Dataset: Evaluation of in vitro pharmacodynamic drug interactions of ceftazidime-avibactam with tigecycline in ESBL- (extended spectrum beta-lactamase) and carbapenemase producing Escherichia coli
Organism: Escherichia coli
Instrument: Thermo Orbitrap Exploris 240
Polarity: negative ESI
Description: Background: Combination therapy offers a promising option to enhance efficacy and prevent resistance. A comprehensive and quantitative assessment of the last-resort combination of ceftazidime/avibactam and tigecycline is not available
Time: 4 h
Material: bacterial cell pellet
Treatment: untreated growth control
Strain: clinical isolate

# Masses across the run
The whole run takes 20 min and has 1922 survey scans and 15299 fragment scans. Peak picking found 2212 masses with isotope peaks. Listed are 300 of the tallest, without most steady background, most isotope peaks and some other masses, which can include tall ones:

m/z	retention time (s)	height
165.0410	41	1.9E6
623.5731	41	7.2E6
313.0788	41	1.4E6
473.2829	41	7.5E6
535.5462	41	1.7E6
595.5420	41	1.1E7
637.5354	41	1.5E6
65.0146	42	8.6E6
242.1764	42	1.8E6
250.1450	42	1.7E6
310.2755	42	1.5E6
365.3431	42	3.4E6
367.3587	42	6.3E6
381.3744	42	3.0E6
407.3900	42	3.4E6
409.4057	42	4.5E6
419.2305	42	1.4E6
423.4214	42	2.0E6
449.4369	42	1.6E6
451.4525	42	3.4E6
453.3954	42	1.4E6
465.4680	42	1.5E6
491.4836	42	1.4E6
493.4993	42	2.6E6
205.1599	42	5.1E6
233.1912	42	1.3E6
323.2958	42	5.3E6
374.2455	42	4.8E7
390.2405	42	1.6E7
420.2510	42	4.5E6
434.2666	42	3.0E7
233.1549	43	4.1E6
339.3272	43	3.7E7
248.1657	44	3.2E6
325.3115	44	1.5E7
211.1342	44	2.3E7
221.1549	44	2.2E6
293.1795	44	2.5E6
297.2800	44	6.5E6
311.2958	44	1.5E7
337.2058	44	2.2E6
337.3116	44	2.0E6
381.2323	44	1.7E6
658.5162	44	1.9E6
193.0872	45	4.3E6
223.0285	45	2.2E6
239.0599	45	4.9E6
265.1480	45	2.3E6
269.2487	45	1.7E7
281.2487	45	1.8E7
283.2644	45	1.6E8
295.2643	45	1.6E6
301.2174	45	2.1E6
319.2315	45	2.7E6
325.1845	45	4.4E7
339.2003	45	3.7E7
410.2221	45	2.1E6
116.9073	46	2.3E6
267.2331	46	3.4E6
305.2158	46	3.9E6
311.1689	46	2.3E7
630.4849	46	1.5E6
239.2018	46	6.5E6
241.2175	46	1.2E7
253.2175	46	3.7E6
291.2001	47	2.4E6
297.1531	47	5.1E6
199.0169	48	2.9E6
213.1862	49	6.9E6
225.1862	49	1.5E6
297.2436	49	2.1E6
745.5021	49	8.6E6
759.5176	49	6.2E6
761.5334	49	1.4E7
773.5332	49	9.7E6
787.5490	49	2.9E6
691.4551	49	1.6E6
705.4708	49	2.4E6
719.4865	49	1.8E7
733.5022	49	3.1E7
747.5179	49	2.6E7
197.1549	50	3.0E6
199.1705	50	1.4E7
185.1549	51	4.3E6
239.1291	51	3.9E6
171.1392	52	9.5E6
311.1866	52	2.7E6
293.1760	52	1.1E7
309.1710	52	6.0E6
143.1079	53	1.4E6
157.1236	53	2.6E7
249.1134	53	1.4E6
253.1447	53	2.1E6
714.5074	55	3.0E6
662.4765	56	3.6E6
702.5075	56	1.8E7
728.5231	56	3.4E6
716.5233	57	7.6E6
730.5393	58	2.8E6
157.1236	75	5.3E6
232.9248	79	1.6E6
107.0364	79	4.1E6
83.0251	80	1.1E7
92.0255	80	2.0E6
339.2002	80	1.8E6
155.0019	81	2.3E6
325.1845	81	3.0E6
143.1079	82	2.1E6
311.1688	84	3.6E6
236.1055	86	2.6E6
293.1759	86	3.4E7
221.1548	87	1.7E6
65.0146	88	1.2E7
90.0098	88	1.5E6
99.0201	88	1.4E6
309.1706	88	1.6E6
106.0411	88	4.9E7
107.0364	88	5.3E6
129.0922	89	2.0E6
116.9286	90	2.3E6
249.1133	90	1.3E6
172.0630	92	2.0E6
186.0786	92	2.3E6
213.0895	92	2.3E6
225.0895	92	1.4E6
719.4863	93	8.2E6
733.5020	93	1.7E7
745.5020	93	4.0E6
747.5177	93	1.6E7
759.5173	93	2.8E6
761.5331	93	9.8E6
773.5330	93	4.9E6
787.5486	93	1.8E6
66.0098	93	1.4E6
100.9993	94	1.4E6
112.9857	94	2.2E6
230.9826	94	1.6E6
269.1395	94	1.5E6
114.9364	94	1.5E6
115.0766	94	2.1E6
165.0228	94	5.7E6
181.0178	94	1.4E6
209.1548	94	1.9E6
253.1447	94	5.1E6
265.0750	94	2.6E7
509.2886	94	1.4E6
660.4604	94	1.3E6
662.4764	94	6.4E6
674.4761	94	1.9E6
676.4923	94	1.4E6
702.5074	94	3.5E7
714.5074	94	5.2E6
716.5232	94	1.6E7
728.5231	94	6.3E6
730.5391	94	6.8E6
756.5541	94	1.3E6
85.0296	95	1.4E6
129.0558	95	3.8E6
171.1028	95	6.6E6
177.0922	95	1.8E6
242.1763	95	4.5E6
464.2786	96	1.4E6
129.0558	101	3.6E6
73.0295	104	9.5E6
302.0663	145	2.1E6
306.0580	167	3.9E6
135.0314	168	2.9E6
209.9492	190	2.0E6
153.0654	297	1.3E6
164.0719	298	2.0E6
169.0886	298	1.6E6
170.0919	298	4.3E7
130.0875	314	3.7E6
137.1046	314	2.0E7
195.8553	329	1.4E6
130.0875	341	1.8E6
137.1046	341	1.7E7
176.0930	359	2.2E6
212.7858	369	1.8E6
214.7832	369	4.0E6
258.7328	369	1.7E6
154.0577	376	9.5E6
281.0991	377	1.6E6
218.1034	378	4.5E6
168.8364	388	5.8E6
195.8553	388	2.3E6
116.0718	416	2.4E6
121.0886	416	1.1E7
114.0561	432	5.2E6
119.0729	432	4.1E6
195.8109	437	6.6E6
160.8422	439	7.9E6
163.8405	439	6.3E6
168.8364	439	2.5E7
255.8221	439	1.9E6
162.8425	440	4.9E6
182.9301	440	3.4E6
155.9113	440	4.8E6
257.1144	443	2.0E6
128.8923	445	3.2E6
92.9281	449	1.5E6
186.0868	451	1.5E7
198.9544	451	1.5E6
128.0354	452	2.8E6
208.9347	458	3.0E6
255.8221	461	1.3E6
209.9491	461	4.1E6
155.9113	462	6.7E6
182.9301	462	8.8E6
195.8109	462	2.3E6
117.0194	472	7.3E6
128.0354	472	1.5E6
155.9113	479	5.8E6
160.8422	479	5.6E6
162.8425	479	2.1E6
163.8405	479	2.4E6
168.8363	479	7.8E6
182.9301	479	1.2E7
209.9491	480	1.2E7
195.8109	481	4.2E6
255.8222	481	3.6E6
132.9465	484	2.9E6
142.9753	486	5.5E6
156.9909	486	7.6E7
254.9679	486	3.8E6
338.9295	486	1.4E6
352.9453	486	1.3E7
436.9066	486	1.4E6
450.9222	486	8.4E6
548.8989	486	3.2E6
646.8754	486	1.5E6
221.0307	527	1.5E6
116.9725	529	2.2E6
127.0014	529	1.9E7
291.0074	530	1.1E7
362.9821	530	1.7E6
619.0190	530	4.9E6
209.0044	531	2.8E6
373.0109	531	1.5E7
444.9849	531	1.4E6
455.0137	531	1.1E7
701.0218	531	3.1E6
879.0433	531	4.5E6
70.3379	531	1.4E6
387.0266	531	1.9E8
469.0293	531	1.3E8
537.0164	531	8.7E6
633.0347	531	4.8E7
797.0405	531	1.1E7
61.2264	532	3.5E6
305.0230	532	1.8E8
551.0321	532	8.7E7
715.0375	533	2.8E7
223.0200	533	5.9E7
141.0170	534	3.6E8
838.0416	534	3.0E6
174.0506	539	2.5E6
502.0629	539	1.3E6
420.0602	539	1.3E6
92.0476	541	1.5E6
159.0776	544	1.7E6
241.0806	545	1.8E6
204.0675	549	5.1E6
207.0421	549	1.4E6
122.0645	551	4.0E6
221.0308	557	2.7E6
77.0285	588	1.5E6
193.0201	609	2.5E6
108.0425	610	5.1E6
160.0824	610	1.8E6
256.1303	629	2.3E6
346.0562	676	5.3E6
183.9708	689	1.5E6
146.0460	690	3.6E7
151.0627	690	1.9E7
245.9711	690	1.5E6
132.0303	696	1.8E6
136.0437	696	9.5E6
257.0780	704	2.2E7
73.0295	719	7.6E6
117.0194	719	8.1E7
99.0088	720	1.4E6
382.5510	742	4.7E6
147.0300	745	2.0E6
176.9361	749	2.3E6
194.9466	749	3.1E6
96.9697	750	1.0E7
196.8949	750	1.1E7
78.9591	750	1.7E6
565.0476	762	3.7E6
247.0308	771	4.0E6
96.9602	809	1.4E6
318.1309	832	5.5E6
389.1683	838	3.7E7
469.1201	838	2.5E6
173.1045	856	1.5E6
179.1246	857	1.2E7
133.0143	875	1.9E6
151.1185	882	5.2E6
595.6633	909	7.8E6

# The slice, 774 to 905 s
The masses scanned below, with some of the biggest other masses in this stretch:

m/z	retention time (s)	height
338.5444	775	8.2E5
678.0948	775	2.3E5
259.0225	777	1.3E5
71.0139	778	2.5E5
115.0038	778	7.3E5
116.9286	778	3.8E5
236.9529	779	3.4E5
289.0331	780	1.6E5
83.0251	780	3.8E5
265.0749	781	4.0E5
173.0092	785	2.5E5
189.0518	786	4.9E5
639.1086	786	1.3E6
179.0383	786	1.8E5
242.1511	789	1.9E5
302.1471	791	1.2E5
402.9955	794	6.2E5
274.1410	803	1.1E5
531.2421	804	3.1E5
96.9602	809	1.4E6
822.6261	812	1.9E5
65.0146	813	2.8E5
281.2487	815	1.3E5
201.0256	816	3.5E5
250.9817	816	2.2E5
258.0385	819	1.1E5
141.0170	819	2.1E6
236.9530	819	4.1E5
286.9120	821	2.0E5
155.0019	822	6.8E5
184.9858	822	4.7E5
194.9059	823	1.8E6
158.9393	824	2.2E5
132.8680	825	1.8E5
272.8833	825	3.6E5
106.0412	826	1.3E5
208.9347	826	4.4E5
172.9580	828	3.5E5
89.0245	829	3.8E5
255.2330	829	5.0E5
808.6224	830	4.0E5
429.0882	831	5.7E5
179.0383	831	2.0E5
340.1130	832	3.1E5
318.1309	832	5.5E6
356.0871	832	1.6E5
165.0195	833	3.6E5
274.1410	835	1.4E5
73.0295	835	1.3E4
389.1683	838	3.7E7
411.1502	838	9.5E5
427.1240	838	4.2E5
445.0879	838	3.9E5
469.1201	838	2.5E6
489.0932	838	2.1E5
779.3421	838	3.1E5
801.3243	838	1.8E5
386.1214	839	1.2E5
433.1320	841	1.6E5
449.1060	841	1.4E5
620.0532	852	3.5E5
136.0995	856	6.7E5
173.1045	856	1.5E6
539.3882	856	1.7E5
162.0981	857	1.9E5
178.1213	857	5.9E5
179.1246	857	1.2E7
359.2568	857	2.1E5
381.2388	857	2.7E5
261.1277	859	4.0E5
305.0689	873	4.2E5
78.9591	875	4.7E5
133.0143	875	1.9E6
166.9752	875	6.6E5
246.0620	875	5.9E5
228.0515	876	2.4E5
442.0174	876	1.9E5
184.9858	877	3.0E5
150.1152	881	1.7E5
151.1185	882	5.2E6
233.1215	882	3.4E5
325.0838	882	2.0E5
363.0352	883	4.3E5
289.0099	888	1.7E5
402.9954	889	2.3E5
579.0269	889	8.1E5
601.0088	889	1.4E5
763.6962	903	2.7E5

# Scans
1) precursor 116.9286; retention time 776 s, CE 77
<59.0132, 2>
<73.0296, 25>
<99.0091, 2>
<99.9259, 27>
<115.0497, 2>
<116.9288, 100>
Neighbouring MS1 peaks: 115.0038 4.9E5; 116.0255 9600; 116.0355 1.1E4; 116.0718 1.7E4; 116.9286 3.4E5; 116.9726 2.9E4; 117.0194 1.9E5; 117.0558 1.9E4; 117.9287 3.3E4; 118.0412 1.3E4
Formula: undetermined. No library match.

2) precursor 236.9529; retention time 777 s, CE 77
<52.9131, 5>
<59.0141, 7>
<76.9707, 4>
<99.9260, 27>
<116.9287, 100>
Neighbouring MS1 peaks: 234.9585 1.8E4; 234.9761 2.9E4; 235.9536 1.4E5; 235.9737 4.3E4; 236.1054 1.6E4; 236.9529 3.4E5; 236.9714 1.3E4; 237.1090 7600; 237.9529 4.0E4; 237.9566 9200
Likely inorganic or metal-containing ion. This scan alone may not settle the call. Estimated probability 0.78.

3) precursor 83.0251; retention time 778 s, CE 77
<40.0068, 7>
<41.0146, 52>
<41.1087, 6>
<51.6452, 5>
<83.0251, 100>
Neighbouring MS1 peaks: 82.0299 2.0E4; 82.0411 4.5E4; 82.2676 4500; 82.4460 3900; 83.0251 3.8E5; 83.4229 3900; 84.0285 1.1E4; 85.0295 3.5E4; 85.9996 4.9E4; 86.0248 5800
Likely formula C3H4N2O ([M-H]-, ion C3H3N2O-). Estimated probability 0.98.
Structure candidates for C3H4N2O [M-H]-, most likely first: 0.45 N-cyanoacetamide, CC(=O)NC#N; 0.55 other

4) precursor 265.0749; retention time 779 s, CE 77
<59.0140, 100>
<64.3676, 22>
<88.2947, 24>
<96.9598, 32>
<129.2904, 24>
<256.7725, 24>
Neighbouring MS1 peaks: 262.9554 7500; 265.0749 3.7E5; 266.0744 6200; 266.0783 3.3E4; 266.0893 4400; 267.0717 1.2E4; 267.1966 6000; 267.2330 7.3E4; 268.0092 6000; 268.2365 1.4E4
Tentative composition C10H17O6S-. Estimated probability 0.83.
Peak formulas, by exact mass: m/z 59.0140 C2H3O2-; m/z 96.9598 HO4S-

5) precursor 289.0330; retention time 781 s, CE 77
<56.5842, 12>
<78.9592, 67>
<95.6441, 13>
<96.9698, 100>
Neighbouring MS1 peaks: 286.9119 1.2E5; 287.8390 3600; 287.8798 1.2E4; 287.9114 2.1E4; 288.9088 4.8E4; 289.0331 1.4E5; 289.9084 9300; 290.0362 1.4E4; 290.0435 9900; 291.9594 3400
Likely formula C7H15O10P ([M-H]-, ion C7H14O10P-). Estimated probability 0.96. Class: Organooxygen compounds.
Structure candidates for C7H15O10P [M-H]-, most likely first: 0.29 O=C(C(O)C(O)CO)C(O)C(O)COP(=O)(O)O; 0.09 O=P(O)(O)OCC1(O)OC(CO)C(O)C(O)C1O; 0.06 glycero-manno-heptose 7-phosphate, O=P(O)(O)OCC(O)C1OC(O)C(O)C(O)C1O; 0.04 glycero-manno-heptose 1-phosphate, O=P(O)(O)OC1OC(C(O)CO)C(O)C(O)C1O; 0.52 other
Peak formulas, by exact mass: m/z 78.9592 O3P-; m/z 96.9698 H2O4P-

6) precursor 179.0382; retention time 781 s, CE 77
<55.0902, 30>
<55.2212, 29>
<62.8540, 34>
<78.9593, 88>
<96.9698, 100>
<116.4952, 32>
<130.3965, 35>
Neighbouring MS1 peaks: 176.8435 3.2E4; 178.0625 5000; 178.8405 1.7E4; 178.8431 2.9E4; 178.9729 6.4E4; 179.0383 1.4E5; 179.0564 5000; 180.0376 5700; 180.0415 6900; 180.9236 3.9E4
Likely inorganic or metal-containing ion. This scan alone may not settle the call. Estimated probability 0.78.

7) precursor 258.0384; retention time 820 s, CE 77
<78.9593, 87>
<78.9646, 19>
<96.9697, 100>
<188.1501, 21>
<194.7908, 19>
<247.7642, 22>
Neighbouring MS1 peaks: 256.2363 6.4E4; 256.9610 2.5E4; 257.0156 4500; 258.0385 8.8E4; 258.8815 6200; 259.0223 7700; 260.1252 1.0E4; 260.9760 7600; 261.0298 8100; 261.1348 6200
Likely formula C6H14NO8P ([M-H]-, ion C6H13NO8P-). Estimated probability 0.94.
Structure candidates for C6H14NO8P [M-H]-, most likely first: 0.22 Glucosamine-1P, NC1C(OP(=O)(O)O)OC(CO)C(O)C1O; 0.06 Glucosamine 6-phosphate, NC1C(O)OC(COP(=O)(O)O)C(O)C1O; 0.04 glycero-3-phosphoserine, NC(COP(=O)(O)OCC(O)CO)C(=O)O; 0.68 other
Peak formulas, by exact mass: m/z 78.9593 O3P-; m/z 96.9697 H2O4P-

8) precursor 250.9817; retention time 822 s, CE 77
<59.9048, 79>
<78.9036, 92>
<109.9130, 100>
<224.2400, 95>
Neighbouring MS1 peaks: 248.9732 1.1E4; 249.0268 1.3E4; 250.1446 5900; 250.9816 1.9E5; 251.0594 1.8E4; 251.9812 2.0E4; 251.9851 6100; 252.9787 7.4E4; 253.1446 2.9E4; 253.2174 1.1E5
Likely inorganic or metal-containing ion. Estimated probability 0.65.

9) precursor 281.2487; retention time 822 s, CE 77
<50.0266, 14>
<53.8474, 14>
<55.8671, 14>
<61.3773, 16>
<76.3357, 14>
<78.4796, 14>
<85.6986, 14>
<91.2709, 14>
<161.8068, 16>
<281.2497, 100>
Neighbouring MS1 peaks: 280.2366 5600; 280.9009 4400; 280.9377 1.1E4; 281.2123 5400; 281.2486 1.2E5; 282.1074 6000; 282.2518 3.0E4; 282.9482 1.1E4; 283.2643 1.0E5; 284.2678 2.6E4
The ion is C18H33O2-. This scan alone may not settle the call. Much of the strong signal is not assigned to this ion.

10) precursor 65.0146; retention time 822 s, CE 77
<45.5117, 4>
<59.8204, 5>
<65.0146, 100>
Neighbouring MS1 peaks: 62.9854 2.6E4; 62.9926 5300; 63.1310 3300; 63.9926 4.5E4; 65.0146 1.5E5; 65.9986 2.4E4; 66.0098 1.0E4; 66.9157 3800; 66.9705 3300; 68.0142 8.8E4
Tentative composition C3HN2-. This scan alone may not settle the call.

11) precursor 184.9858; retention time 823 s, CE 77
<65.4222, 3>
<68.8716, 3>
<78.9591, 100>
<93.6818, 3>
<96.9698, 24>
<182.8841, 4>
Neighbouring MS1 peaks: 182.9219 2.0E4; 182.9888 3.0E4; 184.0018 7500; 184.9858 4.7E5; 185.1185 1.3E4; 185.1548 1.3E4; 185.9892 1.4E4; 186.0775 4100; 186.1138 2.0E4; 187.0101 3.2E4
Likely formula C3H7O7P ([M-H]-, ion C3H6O7P-). Estimated probability 0.91.
Structure candidates for C3H7O7P [M-H]-, most likely first: 0.48 3-phosphoglyceric acid, O=C(O)C(O)COP(=O)(O)O; 0.19 2-phosphoglyceric acid, O=C(O)C(CO)OP(=O)(O)O; 0.03 (1,1-dihydroxy-2-oxopropyl) dihydrogen phosphate, CC(=O)C(O)(O)OP(=O)(O)O; 0.30 other
Peak formulas, by exact mass: m/z 78.9591 O3P-; m/z 96.9698 H2O4P-

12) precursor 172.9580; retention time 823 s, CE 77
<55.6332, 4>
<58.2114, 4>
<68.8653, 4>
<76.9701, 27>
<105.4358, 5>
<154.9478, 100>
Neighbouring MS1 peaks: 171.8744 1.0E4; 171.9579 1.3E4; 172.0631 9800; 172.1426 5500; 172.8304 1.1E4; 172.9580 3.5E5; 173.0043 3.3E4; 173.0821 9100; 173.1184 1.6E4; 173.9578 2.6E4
Tentative composition C2H5O5S2-. This scan alone may not settle the call. Estimated probability 0.89.
Peak formulas, by exact mass: m/z 76.9701 CHO2S-; m/z 154.9478 C2H3O4S2-

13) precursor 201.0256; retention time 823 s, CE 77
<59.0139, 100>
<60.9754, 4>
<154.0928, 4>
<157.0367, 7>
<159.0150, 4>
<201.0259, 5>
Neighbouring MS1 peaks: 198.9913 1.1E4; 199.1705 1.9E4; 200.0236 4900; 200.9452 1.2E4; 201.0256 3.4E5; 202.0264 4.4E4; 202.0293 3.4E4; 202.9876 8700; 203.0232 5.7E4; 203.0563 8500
Formula candidates: C5H13O4S2-, score 0.22. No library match.

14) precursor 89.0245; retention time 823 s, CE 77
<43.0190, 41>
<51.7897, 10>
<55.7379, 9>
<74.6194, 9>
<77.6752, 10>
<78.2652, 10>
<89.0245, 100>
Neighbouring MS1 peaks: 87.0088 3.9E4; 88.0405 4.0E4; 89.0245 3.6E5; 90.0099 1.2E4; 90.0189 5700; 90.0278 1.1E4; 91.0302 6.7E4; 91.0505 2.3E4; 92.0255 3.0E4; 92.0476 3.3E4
The ion is C3H5O3-. This scan alone may not settle the call.

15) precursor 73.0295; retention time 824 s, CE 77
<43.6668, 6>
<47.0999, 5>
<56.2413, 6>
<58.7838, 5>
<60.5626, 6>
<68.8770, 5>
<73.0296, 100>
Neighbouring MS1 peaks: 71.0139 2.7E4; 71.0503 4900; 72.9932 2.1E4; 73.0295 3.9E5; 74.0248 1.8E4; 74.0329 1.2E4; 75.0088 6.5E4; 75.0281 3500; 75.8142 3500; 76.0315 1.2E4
The ion is C3H5O2-. This scan alone may not settle the call.

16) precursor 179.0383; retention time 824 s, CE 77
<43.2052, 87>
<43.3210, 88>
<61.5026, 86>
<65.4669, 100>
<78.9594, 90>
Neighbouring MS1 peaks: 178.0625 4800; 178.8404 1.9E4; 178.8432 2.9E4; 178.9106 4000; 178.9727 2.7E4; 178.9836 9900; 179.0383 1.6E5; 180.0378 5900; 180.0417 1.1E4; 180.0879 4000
Tentative composition C6H11O4S-. This scan alone may not settle the call. Much of the strong signal is not assigned to this ion.

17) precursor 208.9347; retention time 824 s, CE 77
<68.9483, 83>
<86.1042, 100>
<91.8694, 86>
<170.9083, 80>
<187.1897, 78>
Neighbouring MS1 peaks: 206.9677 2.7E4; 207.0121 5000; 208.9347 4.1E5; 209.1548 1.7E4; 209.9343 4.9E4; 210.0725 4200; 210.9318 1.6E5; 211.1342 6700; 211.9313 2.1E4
Tentative composition C2H6ClO5S2-. This ion alone may not settle the call. Much of the strong signal is not assigned to this ion.

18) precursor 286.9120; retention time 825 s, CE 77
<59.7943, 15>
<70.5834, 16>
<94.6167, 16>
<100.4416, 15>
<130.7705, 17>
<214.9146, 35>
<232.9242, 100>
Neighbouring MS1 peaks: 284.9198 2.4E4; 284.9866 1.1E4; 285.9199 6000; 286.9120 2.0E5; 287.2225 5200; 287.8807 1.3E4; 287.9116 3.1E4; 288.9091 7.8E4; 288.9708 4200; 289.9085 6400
Likely inorganic or metal-containing ion. This scan alone may not settle the call. Estimated probability 0.78.

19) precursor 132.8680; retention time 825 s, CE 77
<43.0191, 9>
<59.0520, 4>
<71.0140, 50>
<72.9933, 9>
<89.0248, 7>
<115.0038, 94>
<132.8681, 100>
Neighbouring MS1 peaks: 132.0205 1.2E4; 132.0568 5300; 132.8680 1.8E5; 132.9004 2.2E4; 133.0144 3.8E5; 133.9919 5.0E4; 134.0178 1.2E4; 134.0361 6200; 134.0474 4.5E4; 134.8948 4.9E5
Formula: undetermined. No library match. The spectrum may be mixed.

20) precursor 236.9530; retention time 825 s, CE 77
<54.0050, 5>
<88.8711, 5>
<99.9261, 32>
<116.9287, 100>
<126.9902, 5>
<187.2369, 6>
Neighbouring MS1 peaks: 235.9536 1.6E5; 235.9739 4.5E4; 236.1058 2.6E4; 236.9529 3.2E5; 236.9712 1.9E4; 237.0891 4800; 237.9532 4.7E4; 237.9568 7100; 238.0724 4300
Likely inorganic or metal-containing ion. Estimated probability 0.80.

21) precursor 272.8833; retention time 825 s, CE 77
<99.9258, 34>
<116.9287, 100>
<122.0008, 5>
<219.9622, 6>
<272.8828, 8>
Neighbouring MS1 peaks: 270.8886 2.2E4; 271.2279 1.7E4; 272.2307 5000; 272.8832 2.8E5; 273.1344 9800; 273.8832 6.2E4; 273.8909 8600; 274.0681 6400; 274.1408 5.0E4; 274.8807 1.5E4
Likely inorganic or metal-containing ion. Estimated probability 0.65.

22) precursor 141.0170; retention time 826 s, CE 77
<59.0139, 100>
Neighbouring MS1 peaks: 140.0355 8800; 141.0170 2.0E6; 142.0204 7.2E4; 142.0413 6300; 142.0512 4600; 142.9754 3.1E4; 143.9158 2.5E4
Tentative composition C4H6NaO4-. This ion alone may not settle the call. Estimated probability 0.83.
Peak formulas, by exact mass: m/z 59.0139 C2H3O2-

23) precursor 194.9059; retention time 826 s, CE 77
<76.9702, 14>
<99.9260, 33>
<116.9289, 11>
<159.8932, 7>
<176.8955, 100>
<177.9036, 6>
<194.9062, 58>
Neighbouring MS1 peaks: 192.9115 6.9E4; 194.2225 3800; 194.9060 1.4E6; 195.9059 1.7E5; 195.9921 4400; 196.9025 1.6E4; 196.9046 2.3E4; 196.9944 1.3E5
Likely inorganic or metal-containing ion. Estimated probability 0.80.

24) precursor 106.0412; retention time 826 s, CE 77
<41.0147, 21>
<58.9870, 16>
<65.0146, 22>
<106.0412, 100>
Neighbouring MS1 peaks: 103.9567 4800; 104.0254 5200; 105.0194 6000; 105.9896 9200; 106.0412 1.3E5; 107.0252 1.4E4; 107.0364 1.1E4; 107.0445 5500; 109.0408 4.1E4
Likely formula C5H5N3 ([M-H]-, ion C5H4N3-). Estimated probability 0.89.
Peak formulas, by exact mass: m/z 65.0146 C3HN2-; m/z 106.0412 precursor

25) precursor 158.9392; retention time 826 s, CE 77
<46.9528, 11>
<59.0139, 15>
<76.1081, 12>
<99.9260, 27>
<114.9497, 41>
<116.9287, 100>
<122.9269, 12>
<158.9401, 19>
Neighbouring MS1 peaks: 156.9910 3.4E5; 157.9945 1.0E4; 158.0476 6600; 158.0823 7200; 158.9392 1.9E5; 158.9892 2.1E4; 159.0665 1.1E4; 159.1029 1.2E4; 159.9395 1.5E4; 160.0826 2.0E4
Likely metal adduct ion. Estimated probability 0.82.

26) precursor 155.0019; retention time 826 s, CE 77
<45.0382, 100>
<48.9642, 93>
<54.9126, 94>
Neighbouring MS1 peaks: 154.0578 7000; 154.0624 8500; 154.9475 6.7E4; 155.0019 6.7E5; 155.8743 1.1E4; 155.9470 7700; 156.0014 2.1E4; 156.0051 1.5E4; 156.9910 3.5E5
Tentative composition C3H7O5S-. This scan alone may not settle the call.

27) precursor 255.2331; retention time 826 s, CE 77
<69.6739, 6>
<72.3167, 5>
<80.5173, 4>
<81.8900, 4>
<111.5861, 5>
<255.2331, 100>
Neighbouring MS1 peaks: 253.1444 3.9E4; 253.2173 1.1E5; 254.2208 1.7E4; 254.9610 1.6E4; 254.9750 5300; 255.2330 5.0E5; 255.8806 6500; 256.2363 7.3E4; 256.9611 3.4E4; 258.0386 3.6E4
Tentative composition C16H31O2-. This scan alone may not settle the call.

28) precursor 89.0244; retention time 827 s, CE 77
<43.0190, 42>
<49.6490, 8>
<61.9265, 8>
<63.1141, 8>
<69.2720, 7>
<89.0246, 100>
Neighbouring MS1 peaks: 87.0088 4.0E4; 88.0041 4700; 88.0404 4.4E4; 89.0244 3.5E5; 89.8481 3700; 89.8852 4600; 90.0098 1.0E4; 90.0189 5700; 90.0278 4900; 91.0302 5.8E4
The ion is C3H5O3-. This scan alone may not settle the call. Estimated probability 0.98.
Peak formulas, by exact mass: m/z 43.0190 C2H3O-; m/z 89.0246 precursor

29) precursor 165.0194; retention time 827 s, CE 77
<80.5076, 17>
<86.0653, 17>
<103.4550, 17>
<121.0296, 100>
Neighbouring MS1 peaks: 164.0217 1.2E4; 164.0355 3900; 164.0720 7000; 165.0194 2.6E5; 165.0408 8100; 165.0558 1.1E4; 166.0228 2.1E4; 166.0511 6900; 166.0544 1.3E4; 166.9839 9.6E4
Likely formula C8H6O4 ([M-H]-, ion C8H5O4-). This scan alone may not settle the call. Estimated probability 0.90.
Peak formulas, by exact mass: m/z 121.0296 C7H5O2-

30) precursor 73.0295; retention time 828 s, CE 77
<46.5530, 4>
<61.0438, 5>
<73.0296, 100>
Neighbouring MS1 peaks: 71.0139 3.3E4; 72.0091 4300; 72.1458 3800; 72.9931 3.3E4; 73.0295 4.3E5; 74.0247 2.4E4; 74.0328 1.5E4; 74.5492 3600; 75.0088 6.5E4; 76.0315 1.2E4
The ion is C3H5O2-. This scan alone may not settle the call.

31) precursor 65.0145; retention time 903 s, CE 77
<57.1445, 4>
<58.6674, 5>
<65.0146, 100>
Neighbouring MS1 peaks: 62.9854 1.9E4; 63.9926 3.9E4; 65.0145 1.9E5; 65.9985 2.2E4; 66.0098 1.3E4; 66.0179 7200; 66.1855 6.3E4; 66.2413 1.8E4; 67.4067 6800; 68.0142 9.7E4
The ion is C3HN2-. This scan alone may not settle the call.

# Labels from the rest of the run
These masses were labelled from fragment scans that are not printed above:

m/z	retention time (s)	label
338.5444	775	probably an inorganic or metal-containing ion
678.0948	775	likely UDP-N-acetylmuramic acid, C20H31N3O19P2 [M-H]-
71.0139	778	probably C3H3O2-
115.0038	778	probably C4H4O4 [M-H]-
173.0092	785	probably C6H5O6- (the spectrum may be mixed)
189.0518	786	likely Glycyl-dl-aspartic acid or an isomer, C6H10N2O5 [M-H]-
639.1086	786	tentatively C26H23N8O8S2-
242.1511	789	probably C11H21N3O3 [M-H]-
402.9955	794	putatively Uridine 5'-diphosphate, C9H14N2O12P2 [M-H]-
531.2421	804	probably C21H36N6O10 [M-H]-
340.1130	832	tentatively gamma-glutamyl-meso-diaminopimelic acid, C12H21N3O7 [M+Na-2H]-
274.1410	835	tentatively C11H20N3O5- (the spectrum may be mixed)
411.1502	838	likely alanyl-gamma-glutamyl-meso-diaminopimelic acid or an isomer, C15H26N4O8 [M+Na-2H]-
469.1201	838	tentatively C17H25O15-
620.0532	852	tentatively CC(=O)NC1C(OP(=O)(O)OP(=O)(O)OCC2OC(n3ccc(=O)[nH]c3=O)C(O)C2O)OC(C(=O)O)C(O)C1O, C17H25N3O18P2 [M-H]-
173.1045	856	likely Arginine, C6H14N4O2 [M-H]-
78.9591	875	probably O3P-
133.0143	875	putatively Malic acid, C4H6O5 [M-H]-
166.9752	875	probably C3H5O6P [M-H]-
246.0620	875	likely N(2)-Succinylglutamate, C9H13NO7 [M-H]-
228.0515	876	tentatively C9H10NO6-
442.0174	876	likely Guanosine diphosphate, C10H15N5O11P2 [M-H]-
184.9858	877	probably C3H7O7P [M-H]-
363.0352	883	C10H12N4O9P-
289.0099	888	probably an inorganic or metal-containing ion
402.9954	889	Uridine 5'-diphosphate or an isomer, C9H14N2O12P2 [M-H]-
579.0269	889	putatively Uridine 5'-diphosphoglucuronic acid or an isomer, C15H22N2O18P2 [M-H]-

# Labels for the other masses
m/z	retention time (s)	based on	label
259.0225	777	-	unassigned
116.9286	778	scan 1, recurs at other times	unassigned (perhaps background, or a peak's tail)
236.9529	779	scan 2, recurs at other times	probably an inorganic or metal-containing ion (perhaps background, or a peak's tail)
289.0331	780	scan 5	probably C7H15O10P [M-H]-
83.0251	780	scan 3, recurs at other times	probably C3H4N2O [M-H]- (perhaps background, or a peak's tail)
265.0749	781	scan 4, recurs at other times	tentatively C10H17O6S- (perhaps background, or a peak's tail)
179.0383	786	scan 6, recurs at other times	probably an inorganic or metal-containing ion (perhaps background, or a peak's tail)
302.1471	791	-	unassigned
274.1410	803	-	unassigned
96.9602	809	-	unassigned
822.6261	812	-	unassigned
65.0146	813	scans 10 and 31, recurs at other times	tentatively C3HN2- (perhaps background, or a peak's tail)
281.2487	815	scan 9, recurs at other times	probably C18H33O2- (the spectrum may be mixed) (perhaps background, or a peak's tail)
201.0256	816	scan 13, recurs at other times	unassigned (perhaps background, or a peak's tail)
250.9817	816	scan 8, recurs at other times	probably an inorganic or metal-containing ion (perhaps background, or a peak's tail)
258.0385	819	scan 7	probably C6H14NO8P [M-H]-
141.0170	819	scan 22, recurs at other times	tentatively C4H6NaO4- (perhaps background, or a peak's tail)
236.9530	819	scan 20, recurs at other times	probably an inorganic or metal-containing ion (perhaps background, or a peak's tail)
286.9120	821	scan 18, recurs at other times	probably an inorganic or metal-containing ion (perhaps background, or a peak's tail)
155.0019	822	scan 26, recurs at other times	tentatively C3H7O5S- (perhaps background, or a peak's tail)
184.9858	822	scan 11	probably C3H7O7P [M-H]-
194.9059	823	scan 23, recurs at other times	probably an inorganic or metal-containing ion (perhaps background, or a peak's tail)
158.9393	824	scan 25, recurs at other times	probably a metal adduct ion (perhaps background, or a peak's tail)
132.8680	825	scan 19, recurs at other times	unassigned (perhaps background, or a peak's tail)
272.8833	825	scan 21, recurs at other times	probably an inorganic or metal-containing ion (perhaps background, or a peak's tail)
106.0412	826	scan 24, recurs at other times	probably C5H5N3 [M-H]- (perhaps background, or a peak's tail)
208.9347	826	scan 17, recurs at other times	tentatively C2H6ClO5S2- (the spectrum may be mixed) (perhaps background, or a peak's tail)
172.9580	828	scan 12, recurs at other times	tentatively C2H5O5S2- (perhaps background, or a peak's tail)
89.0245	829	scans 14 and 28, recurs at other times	probably C3H5O3- (perhaps background, or a peak's tail)
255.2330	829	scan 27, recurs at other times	tentatively C16H31O2- (perhaps background, or a peak's tail)
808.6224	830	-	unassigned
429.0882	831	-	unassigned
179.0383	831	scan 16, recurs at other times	tentatively C6H11O4S- (the spectrum may be mixed) (perhaps background, or a peak's tail)
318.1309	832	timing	probably [M-H]- of the molecule that gives 340.1130 (tentatively gamma-glutamyl-meso-diaminopimelic acid)
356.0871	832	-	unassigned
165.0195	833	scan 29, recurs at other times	probably C8H6O4 [M-H]- (perhaps background, or a peak's tail)
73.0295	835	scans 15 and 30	probably C3H5O2-
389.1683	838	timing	probably [M-H]- of the molecule that gives 411.1502 (C15H26N4O8)
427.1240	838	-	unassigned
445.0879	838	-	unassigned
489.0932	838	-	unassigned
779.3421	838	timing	probably [2M-H]- of the molecule that gives 411.1502 (C15H26N4O8)
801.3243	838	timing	probably [2M+Na-2H]- of the molecule that gives 411.1502 (C15H26N4O8)
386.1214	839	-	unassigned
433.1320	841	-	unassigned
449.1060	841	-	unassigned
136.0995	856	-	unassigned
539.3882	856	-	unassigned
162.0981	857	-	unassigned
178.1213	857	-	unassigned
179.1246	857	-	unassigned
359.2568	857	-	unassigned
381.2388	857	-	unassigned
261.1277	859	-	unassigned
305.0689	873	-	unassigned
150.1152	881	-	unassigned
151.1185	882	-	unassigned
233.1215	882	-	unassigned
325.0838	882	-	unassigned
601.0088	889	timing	probably [M+Na-2H]- of the molecule that gives 579.0269 (putatively Uridine 5'-diphosphoglucuronic acid or an isomer)
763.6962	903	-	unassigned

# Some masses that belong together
- At 832 s, 2 masses probably come from one molecule, tentatively gamma-glutamyl-meso-diaminopimelic acid (C12H21N3O7): 340.1130 [M+Na-2H]- and 318.1309 [M-H]-.
- At 838 s, 4 masses probably come from one molecule, likely alanyl-gamma-glutamyl-meso-diaminopimelic acid or an isomer (C15H26N4O8): 411.1502 [M+Na-2H]-, 389.1683 [M-H]-, 779.3421 [2M-H]- and 801.3243 [2M+Na-2H]-.
- At 889 s, 2 masses probably come from one molecule, putatively Uridine 5'-diphosphoglucuronic acid or an isomer (C15H22N2O18P2): 579.0269 [M-H]- and 601.0088 [M+Na-2H]-.